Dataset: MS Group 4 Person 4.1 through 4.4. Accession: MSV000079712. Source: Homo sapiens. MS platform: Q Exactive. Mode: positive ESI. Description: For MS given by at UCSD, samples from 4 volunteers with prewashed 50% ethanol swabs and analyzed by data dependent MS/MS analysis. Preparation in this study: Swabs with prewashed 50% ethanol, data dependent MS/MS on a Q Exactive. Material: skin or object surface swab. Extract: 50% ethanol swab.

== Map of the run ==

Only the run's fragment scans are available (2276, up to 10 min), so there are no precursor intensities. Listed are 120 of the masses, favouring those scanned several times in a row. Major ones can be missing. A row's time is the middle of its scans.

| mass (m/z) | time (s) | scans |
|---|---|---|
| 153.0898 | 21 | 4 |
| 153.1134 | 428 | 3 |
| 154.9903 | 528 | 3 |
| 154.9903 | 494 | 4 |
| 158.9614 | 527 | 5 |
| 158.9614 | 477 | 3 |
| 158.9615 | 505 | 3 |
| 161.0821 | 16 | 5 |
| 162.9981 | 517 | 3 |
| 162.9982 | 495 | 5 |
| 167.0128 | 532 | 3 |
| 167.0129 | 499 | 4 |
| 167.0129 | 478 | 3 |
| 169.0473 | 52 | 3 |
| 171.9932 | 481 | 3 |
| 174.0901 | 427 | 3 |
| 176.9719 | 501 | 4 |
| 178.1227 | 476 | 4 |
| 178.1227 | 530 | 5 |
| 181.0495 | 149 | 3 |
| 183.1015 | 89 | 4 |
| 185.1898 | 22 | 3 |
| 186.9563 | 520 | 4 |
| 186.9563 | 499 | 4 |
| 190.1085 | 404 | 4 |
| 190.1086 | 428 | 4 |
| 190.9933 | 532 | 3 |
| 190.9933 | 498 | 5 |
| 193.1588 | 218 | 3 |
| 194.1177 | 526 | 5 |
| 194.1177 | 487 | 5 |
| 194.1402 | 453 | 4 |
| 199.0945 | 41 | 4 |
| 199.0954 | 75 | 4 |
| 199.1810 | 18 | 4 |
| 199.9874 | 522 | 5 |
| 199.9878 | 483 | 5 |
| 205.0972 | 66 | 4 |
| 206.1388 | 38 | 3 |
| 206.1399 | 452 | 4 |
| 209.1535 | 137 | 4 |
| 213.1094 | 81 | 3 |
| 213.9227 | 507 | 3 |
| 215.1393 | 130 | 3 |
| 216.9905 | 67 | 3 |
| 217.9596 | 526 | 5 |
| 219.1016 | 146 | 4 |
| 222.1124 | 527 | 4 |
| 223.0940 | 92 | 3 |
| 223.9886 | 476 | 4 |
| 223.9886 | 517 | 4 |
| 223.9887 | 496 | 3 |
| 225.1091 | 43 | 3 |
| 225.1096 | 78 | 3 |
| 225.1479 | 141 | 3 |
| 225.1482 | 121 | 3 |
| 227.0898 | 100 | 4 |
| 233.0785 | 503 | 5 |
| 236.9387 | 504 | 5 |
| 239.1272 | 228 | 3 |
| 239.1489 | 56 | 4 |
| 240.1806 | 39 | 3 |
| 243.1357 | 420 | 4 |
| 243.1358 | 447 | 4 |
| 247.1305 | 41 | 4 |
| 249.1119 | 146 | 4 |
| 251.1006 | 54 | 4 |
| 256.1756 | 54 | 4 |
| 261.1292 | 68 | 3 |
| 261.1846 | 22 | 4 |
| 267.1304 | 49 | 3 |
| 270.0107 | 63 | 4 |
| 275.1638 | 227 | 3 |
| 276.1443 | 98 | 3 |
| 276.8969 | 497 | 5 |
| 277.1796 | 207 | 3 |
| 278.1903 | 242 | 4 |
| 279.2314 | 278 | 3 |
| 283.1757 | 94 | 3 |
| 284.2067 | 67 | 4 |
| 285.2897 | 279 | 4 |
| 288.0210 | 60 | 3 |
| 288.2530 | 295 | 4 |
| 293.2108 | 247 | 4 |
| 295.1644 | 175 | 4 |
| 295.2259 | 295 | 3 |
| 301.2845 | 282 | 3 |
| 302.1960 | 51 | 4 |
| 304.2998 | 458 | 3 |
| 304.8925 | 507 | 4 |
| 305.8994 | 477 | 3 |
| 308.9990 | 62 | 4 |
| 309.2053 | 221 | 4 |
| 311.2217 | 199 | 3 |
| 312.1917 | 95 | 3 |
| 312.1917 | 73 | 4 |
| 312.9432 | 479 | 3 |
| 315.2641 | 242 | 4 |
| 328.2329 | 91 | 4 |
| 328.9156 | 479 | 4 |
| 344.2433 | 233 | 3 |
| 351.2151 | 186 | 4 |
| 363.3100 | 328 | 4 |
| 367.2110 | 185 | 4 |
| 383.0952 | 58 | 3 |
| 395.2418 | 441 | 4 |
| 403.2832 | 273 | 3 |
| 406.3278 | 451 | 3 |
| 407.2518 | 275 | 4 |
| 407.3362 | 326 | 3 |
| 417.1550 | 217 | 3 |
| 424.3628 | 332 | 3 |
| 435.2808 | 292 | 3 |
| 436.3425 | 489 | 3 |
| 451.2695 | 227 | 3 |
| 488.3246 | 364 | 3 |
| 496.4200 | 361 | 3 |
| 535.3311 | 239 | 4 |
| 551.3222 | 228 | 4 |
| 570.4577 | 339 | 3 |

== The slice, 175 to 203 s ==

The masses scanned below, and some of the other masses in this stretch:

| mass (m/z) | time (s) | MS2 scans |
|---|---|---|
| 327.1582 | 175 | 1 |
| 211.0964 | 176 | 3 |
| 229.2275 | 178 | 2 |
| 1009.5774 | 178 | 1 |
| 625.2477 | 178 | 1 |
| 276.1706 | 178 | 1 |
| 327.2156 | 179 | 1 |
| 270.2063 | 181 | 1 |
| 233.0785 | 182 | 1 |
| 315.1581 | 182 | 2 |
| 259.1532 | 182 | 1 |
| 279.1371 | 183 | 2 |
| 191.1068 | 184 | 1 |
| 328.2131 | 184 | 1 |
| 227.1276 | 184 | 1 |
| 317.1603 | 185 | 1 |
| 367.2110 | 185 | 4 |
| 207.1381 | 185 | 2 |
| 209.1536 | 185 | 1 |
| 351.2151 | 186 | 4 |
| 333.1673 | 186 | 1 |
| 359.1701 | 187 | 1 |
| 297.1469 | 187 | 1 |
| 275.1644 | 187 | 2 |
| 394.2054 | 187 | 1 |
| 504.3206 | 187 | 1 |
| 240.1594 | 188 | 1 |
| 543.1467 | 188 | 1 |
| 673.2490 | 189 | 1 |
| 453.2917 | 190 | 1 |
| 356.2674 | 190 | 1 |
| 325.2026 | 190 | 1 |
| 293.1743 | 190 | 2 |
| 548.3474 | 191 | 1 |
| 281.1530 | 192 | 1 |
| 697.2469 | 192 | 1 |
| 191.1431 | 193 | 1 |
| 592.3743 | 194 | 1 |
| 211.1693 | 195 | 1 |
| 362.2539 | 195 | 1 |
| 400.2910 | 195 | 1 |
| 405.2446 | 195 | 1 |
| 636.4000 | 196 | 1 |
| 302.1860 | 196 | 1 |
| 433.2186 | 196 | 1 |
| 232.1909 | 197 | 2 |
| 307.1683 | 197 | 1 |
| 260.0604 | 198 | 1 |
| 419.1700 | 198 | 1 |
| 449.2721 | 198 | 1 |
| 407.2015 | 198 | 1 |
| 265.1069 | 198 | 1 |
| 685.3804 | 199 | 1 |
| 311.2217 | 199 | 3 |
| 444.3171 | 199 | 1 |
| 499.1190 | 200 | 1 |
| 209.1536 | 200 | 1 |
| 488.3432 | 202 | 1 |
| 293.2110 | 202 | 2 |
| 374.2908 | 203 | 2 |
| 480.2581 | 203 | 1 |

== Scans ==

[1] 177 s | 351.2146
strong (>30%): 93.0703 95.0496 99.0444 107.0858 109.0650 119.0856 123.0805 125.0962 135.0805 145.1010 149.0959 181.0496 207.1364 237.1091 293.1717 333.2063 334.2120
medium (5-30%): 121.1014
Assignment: Low-mass fragments fit 145.1010 C11H13+, 135.0805 C9H11O+, 125.0962 C8H13O+, 123.0805 C8H11O+, 121.1014 C9H13+, 119.0856 C9H11+, 109.0650 C7H9O+, 107.0858 C8H11+, 99.0444 C5H7O2+, 95.0496 C6H7O+, 93.0703 C7H9+. Formula: undetermined. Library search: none.

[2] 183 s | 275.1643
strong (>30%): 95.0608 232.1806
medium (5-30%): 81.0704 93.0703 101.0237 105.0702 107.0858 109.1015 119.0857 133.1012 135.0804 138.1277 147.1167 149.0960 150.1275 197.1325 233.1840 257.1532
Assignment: The ion is C17H23O3+.
Peak formulas, by exact mass: 81.0704 C6H9+ | 93.0703 C7H9+ | 101.0237 C4H5O3+ | 105.0702 C8H9+ | 107.0858 C8H11+ | 109.1015 C8H13+ | 119.0857 C9H11+ | 133.1012 C10H13+ | 135.0804 C9H11O+ | 147.1167 C11H15+ | 149.0960 C10H13O+ | 197.1325 C15H17+ (C2H6O3 lost) | 257.1532 C17H21O2+ (H2O lost)

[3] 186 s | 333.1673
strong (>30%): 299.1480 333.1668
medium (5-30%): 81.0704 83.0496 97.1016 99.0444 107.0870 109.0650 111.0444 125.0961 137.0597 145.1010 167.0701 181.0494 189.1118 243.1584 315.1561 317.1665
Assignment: Ion formula probably C17H26NaO5+.
Peak formulas, by exact mass: 81.0704 C6H9+ | 83.0496 C5H7O+ | 97.1016 C7H13+ | 99.0444 C5H7O2+ | 109.0650 C7H9O+ | 111.0444 C6H7O2+ | 125.0961 C8H13O+ | 137.0597 C8H9O2+ | 145.1010 C11H13+ | 167.0701 C9H11O3+ | 181.0494 C9H9O4+ | 189.1118 C9H17O4+ | 243.1584 C13H23O4+ (C4H3NaO lost) | 315.1561 C17H24NaO4+ (H2O lost) | 333.1668 C17H26NaO5+ precursor

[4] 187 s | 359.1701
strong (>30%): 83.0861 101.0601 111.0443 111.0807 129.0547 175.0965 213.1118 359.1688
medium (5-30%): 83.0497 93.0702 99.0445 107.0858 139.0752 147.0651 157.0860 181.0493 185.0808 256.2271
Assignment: Neutral losses: C6H10O4 to 213.1118. Candidate ion formulas, none certain: C17H27O8+ 0.89. If right, neutral C17H26O8, [M+H]+. If C17H27O8+: peaks explained: 213.1118 C11H17O4+, 185.0808 C9H13O4+, 181.0493 C9H9O4+, 175.0965 C8H15O4+, 157.0860 C8H13O3+, 147.0651 C6H11O4+, 139.0752 C8H11O2+, 129.0547 C6H9O3+, 111.0807 C7H11O+, 111.0443 C6H7O2+, 107.0858 C8H11+, 101.0601 C5H9O2+, 99.0445 C5H7O2+, 93.0702 C7H9+, 83.0861 C6H11+, 83.0497 C5H7O+. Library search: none.

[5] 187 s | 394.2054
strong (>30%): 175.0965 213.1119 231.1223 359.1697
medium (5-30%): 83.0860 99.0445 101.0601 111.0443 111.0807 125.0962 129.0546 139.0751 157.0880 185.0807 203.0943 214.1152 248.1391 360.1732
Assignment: The ion is C17H32NO9+.
Peak formulas, by exact mass: 83.0860 C6H11+ | 99.0445 C5H7O2+ | 101.0601 C5H9O2+ | 111.0443 C6H7O2+ | 111.0807 C7H11O+ | 125.0962 C8H13O+ | 129.0546 C6H9O3+ | 139.0751 C8H11O2+ | 157.0880 C11H11N+• | 175.0965 C8H15O4+ | 185.0807 C9H13O4+ | 203.0943 C12H13NO2+• | 213.1119 C11H17O4+ | 231.1223 C11H19O5+ | 359.1697 C17H27O8+ (H2O + NH3 lost)

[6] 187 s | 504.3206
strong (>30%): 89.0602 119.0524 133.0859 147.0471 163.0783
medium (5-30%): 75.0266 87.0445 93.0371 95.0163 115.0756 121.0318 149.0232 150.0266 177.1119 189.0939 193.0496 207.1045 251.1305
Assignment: Low-mass fragments fit 133.0859 C6H13O3+, 115.0756 C6H11O2+, 89.0602 C4H9O2+, 87.0445 C4H7O2+. Formula: undetermined. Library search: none.

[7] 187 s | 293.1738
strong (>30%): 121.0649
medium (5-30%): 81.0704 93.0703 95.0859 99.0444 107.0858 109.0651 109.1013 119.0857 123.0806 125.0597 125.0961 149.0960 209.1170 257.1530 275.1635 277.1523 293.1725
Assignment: Ion C17H25O4+, likely [M+H]+ of C17H24O4; structure open.
Peak formulas, by exact mass: 81.0704 C6H9+ | 93.0703 C7H9+ | 95.0859 C7H11+ | 99.0444 C5H7O2+ | 107.0858 C8H11+ | 109.0651 C7H9O+ | 109.1013 C8H13+ | 119.0857 C9H11+ | 121.0649 C8H9O+ | 123.0806 C8H11O+ | 125.0597 C7H9O2+ | 125.0961 C8H13O+ | 149.0960 C10H13O+ | 209.1170 C12H17O3+ (C5H8O lost) | 257.1530 C17H21O2+ (2 H2O lost) | 275.1635 C17H23O3+ (H2O lost) | 293.1725 C17H25O4+ precursor

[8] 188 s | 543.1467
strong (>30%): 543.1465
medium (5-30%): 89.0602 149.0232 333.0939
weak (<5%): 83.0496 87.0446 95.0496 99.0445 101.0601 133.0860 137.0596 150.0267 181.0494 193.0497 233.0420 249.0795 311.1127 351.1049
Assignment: Ion C25H28NaO12+, likely [M+Na]+ of C25H28O12; structure open.
Peak formulas, by exact mass: 83.0496 C5H7O+ | 87.0446 C4H7O2+ | 89.0602 C4H9O2+ | 95.0496 C6H7O+ | 99.0445 C5H7O2+ | 101.0601 C5H9O2+ | 133.0860 C6H13O3+ | 137.0596 C8H9O2+ | 149.0232 C8H5O3+ | 181.0494 C9H9O4+ | 193.0497 C10H9O4+ | 233.0420 C10H10NaO5+ | 311.1127 C15H19O7+ | 333.0939 C15H18NaO7+ | 351.1049 C15H20NaO8+ | 543.1465 C25H28NaO12+ precursor

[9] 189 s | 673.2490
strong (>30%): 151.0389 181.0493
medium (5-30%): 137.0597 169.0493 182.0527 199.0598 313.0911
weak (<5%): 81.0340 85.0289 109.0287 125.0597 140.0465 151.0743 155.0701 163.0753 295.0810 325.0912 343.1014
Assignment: The ion is C34H41O14+.
Peak formulas, by exact mass: 137.0597 C8H9O2+ | 151.0389 C8H7O3+ | 163.0753 C10H11O2+ | 169.0493 C8H9O4+ | 181.0493 C9H9O4+ | 199.0598 C9H11O5+ | 313.0911 C14H17O8+

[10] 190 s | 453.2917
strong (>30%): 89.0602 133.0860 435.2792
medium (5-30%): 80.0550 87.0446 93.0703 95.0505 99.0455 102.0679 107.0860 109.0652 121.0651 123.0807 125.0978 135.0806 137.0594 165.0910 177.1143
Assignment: Low-mass fragments fit 135.0806 C9H11O+, 133.0860 C6H13O3+, 123.0807 C8H11O+, 121.0651 C8H9O+, 109.0652 C7H9O+, 107.0860 C8H11+, 93.0703 C7H9+, 89.0602 C4H9O2+, 87.0446 C4H7O2+. Formula: undetermined. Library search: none.

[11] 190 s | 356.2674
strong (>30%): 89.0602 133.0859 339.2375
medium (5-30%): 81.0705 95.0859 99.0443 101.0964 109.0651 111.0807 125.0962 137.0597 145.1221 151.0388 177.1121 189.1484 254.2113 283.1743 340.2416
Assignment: Low-mass fragments fit 133.0859 C6H13O3+, 125.0962 C8H13O+, 111.0807 C7H11O+, 109.0651 C7H9O+, 101.0964 C6H13O+, 99.0443 C5H7O2+, 95.0859 C7H11+, 89.0602 C4H9O2+, 81.0705 C6H9+. Formula: undetermined. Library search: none.

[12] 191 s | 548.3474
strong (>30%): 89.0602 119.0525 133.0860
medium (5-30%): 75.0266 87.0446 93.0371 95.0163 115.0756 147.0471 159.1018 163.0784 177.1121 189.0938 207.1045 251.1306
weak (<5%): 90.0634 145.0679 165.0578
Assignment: Low-mass fragments fit 159.1018 C8H15O3+, 133.0860 C6H13O3+, 115.0756 C6H11O2+, 89.0602 C4H9O2+, 87.0446 C4H7O2+. Formula: undetermined. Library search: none.

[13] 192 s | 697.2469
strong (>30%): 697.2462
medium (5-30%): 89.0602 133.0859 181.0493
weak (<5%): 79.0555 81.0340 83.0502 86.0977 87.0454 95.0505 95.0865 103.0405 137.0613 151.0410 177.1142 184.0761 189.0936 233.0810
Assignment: Low-mass fragments fit 133.0859 C6H13O3+, 89.0602 C4H9O2+, 81.0340 C5H5O+. Formula: undetermined. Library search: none.

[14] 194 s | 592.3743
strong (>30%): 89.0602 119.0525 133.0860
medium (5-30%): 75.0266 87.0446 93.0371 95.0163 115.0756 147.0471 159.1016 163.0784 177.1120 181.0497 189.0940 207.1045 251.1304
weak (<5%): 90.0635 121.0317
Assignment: Low-mass fragments fit 159.1016 C8H15O3+, 133.0860 C6H13O3+, 115.0756 C6H11O2+, 89.0602 C4H9O2+, 87.0446 C4H7O2+. Formula: undetermined. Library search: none.

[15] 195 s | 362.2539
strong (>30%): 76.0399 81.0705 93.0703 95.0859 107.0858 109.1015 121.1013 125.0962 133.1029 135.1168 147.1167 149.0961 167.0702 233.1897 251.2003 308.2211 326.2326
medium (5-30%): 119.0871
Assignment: Ion C18H36NO6+, likely [M+H]+ of C18H35NO6; structure open. Class: Carboxylic acids and derivatives.
Peak formulas, by exact mass: 76.0399 C2H6NO2+ | 81.0705 C6H9+ | 93.0703 C7H9+ | 95.0859 C7H11+ | 107.0858 C8H11+ | 109.1015 C8H13+ | 121.1013 C9H13+ | 125.0962 C8H13O+ | 135.1168 C10H15+ | 147.1167 C11H15+ | 149.0961 C10H13O+ | 167.0702 C9H11O3+ | 233.1897 C16H25O+ | 251.2003 C16H27O2+ | 308.2211 C18H30NO3+ (3 H2O lost) | 326.2326 C18H32NO4+ (2 H2O lost)
Possible structures for C18H35NO6 [M+H]+ (probability): O=C(O)CNC(=O)CCCCCCCC(O)C(O)CCCCCCO (in silico): 0.16 | something else: 0.84

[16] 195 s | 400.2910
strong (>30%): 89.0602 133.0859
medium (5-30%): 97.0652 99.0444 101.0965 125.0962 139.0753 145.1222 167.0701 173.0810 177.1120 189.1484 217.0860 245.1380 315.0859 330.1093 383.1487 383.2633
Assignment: [M+NH4]+ of C18H38O8; a weak lead is CCCCOCCOCCOCCOCCOCCOCCOCCO or something close to it.
Peak formulas, by exact mass: 89.0602 C4H9O2+ | 97.0652 C6H9O+ | 99.0444 C5H7O2+ | 101.0965 C6H13O+ | 125.0962 C8H13O+ | 133.0859 C6H13O3+ | 139.0753 C8H11O2+ | 145.1222 C8H17O2+ | 167.0701 C9H11O3+ | 173.0810 C8H13O4+ | 177.1120 C8H17O4+ | 189.1484 C10H21O3+ | 383.2633 C18H39O8+ (NH3 lost)
Possible structures for C18H38O8 [M+NH4]+ (probability): CCCCOCCOCCOCCOCCOCCOCCOCCO: 0.36 | something else: 0.64

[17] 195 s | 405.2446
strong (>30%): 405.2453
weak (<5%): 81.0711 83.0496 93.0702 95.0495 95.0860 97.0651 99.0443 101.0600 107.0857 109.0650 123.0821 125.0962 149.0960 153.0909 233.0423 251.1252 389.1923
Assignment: Ion formula probably C18H38NaO8+. Another ion of the same compound would help confirm this.
Peak formulas, by exact mass: 83.0496 C5H7O+ | 93.0702 C7H9+ | 95.0495 C6H7O+ | 95.0860 C7H11+ | 97.0651 C6H9O+ | 99.0443 C5H7O2+ | 101.0600 C5H9O2+ | 107.0857 C8H11+ | 109.0650 C7H9O+ | 125.0962 C8H13O+ | 149.0960 C10H13O+ | 153.0909 C9H13O2+ | 405.2453 C18H38NaO8+ precursor

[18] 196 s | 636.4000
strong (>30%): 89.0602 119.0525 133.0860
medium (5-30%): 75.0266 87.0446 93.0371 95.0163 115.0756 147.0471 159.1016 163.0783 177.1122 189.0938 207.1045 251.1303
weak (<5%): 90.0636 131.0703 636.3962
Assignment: Low-mass fragments fit 159.1016 C8H15O3+, 133.0860 C6H13O3+, 115.0756 C6H11O2+, 89.0602 C4H9O2+, 87.0446 C4H7O2+. Formula: undetermined. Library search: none.

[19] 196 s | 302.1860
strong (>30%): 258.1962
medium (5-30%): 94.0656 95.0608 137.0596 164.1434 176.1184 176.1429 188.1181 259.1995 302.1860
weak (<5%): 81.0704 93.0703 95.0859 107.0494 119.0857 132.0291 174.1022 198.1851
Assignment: Ion C17H24N3O2+; neutral C17H23N3O2, RDBE 8; structure open.
Peak formulas, by exact mass: 81.0704 C6H9+ | 94.0656 C6H8N+ | 95.0608 C5H7N2+ | 107.0494 C7H7O+ | 137.0596 C8H9O2+ | 164.1434 C11H18N+ | 176.1184 C10H14N3+ | 176.1429 C12H18N+ | 188.1181 C11H14N3+ | 258.1962 C16H24N3+ (CO2 lost) | 302.1860 C17H24N3O2+ precursor

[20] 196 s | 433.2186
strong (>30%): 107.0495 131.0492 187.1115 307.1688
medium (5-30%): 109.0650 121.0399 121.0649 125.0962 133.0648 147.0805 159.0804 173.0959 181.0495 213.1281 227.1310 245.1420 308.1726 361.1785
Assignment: Low-mass fragments fit 125.0962 C8H13O+, 121.0649 C8H9O+, 109.0650 C7H9O+, 107.0495 C7H7O+. Candidate ion formulas, none certain: C20H37N2O4S2+ 0.19. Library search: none.

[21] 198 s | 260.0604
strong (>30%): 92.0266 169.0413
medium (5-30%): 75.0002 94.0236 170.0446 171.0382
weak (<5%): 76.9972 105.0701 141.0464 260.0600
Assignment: Candidate ion formulas, none certain: C12H16Cl2NO+ 0.26. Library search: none.

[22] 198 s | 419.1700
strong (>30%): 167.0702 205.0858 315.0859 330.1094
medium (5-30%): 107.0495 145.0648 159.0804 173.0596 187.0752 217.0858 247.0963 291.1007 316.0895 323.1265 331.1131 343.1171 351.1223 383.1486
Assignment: [M+H]+ of C22H26O8; probably syringaresinol, COc1cc(C2OCC3C(c4cc(OC)c(O)c(OC)c4)OCC23)cc(OC)c1O or a near isomer.
Peak formulas, by exact mass: 107.0495 C7H7O+ | 145.0648 C10H9O+ | 159.0804 C11H11O+ | 167.0702 C9H11O3+ | 173.0596 C11H9O2+ | 187.0752 C12H11O2+ | 205.0858 C12H13O3+ | 217.0858 C13H13O3+ | 247.0963 C14H15O4+ | 291.1007 C19H15O3+ | 315.0859 C17H15O6+ | 330.1094 C18H18O6+• | 343.1171 C19H19O6+ (C3H8O2 lost) | 351.1223 C21H19O5+ | 383.1486 C22H23O6+ (2 H2O lost)
Possible structures for C22H26O8 [M+H]+ (probability): syringaresinol, COc1cc(C2OCC3C(c4cc(OC)c(O)c(OC)c4)OCC23)cc(OC)c1O: 0.33 | something else: 0.67

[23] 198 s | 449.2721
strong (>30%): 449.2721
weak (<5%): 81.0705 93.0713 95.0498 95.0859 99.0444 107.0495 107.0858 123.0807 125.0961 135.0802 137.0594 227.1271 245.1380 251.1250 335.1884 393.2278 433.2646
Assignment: Ion C20H42NaO9+, likely [M+Na]+ of C20H42O9; structure open. Another ion of the same compound would help confirm this.
Peak formulas, by exact mass: 81.0705 C6H9+ | 95.0498 C6H7O+ | 95.0859 C7H11+ | 99.0444 C5H7O2+ | 107.0495 C7H7O+ | 107.0858 C8H11+ | 123.0807 C8H11O+ | 125.0961 C8H13O+ | 135.0802 C9H11O+ | 137.0594 C8H9O2+ | 227.1271 C12H19O4+ | 245.1380 C12H21O5+ | 449.2721 C20H42NaO9+ precursor

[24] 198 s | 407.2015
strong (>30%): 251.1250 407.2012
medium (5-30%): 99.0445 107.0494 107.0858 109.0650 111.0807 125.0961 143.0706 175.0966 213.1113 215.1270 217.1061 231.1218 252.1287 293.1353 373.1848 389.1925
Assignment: Neutral losses: H2O to 389.1925. Low-mass fragments fit 143.0706 C7H11O3+, 125.0961 C8H13O+, 111.0807 C7H11O+, 109.0650 C7H9O+, 107.0858 C8H11+, 107.0494 C7H7O+, 99.0445 C5H7O2+. Formula: undetermined. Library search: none.

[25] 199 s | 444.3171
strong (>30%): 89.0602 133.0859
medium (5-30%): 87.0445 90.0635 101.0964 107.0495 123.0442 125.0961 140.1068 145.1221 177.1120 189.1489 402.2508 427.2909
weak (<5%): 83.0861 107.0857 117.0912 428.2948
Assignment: Elutes with scan 23, and the two masses fit one molecule, C20H42O9, as [M+Na]+ there and [M+NH4]+ here. So this ion is probably C20H46NO9+.
Peak formulas, by exact mass: 83.0861 C6H11+ | 87.0445 C4H7O2+ | 89.0602 C4H9O2+ | 101.0964 C6H13O+ | 107.0495 C7H7O+ | 107.0857 C8H11+ | 117.0912 C6H13O2+ | 123.0442 C7H7O2+ | 125.0961 C8H13O+ | 133.0859 C6H13O3+ | 145.1221 C8H17O2+ | 177.1120 C8H17O4+ | 189.1489 C10H21O3+ | 427.2909 C20H43O9+ (NH3 lost)

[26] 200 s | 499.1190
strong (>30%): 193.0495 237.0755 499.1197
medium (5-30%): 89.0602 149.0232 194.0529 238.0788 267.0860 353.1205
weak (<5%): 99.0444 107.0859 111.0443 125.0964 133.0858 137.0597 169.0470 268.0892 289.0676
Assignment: Ion formula probably C23H24NaO11+.
Peak formulas, by exact mass: 89.0602 C4H9O2+ | 111.0443 C6H7O2+ | 133.0858 C6H13O3+ | 137.0597 C8H9O2+ | 149.0232 C8H5O3+ | 193.0495 C10H9O4+ | 237.0755 C12H13O5+ | 267.0860 C13H15O6+ | 499.1197 C23H24NaO11+ precursor

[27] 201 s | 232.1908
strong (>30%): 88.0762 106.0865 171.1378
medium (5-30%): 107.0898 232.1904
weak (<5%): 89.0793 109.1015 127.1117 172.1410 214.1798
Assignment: [M+H]+ of C12H25NO3, probably N,N-bis(2-hydroxyethyl)octanamide, CCCCCCCC(=O)N(CCO)CCO. Class: Fatty Acyls.
Peak formulas, by exact mass: 88.0762 C4H10NO+ | 106.0865 C4H12NO2+ from *N(CCO)CCO | 171.1378 C10H19O2+ (C2H7NO lost) | 214.1798 C12H24NO2+ (H2O lost) | 232.1904 C12H26NO3+ precursor
Possible structures for C12H25NO3 [M+H]+ (probability): N,N-bis(2-hydroxyethyl)octanamide, CCCCCCCC(=O)N(CCO)CCO: 0.78 | something else: 0.22

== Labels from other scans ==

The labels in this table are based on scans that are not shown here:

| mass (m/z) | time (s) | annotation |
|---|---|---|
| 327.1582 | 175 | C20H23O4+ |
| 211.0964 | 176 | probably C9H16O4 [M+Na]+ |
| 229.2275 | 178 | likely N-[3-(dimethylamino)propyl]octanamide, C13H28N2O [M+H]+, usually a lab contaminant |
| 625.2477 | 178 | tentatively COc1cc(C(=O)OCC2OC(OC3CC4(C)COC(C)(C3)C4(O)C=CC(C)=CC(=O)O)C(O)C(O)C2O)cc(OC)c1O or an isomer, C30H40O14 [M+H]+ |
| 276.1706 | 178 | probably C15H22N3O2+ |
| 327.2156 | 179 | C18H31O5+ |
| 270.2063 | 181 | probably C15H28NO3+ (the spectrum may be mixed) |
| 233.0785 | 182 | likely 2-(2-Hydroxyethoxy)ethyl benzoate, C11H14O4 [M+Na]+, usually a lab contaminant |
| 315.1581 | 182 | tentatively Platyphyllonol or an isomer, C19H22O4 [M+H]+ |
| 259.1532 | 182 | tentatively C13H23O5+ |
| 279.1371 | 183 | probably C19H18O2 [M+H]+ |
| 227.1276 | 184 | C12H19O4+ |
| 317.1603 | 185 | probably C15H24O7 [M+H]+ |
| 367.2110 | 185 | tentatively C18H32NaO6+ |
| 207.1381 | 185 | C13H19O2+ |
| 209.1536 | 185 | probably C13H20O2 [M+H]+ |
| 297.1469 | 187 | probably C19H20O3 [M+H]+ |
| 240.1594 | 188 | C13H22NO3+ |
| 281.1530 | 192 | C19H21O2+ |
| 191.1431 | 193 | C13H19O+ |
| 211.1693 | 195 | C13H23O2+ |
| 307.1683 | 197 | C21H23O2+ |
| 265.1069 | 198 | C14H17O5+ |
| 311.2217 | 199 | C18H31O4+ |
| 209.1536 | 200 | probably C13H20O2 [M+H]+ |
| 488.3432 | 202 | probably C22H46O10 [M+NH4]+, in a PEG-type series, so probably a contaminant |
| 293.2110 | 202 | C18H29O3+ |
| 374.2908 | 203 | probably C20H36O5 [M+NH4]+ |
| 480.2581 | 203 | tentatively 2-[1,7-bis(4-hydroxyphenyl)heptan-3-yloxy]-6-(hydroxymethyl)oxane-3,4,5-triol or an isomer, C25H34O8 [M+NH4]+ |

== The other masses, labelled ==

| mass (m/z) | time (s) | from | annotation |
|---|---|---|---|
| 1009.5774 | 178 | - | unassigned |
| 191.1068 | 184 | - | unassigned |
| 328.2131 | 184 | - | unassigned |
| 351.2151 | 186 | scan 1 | unassigned |
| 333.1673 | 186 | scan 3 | tentatively C17H26NaO5+ |
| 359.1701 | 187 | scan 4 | unassigned |
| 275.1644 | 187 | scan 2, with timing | probably [M+H-H2O]+ of the molecule that gives 293.1743 (C17H24O4) |
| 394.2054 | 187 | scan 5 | C17H32NO9+ |
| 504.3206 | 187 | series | probably a PEG-type polymer or detergent, in a series with steps of C2H4O |
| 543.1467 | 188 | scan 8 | probably C25H28O12 [M+Na]+ |
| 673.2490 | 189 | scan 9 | C34H41O14+ |
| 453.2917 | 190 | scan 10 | unassigned |
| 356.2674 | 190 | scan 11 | unassigned |
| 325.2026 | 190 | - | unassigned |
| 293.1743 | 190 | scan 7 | probably C17H24O4 [M+H]+ |
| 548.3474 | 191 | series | probably a PEG-type polymer or detergent, in a series with steps of C2H4O |
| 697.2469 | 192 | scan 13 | unassigned |
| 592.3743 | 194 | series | probably a PEG-type polymer or detergent, in a series with steps of C2H4O |
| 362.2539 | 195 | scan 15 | probably C18H35NO6 [M+H]+ |
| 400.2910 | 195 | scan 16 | tentatively CCCCOCCOCCOCCOCCOCCOCCOCCO or an isomer, C18H38O8 [M+NH4]+, usually a lab contaminant |
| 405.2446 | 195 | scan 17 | tentatively C18H38NaO8+ |
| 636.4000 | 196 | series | probably a PEG-type polymer or detergent, in a series with steps of C2H4O |
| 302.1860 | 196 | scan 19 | C17H24N3O2+ |
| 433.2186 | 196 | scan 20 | unassigned |
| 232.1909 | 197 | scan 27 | likely N,N-bis(2-hydroxyethyl)octanamide, C12H25NO3 [M+H]+, usually a lab contaminant |
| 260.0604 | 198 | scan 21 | unassigned |
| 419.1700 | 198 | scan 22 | likely syringaresinol or an isomer, C22H26O8 [M+H]+ |
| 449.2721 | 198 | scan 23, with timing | probably [M+Na]+ of the molecule that gives 444.3171 (C20H42O9), in a PEG-type series, so probably a contaminant |
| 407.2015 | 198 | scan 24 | unassigned |
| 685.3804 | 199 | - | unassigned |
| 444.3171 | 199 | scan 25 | probably C20H42O9 [M+NH4]+, in a PEG-type series, so probably a contaminant |
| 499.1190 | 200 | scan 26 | tentatively C23H24NaO11+ |

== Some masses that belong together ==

- At 190 s, 2 masses probably come from one molecule, C17H24O4: 293.1743 [M+H]+ and 275.1644 [M+H-H2O]+.
- At 199 s, 2 masses probably come from one molecule, C20H42O9, in a PEG-type series, so probably a contaminant: 444.3171 [M+NH4]+ and 449.2721 [M+Na]+.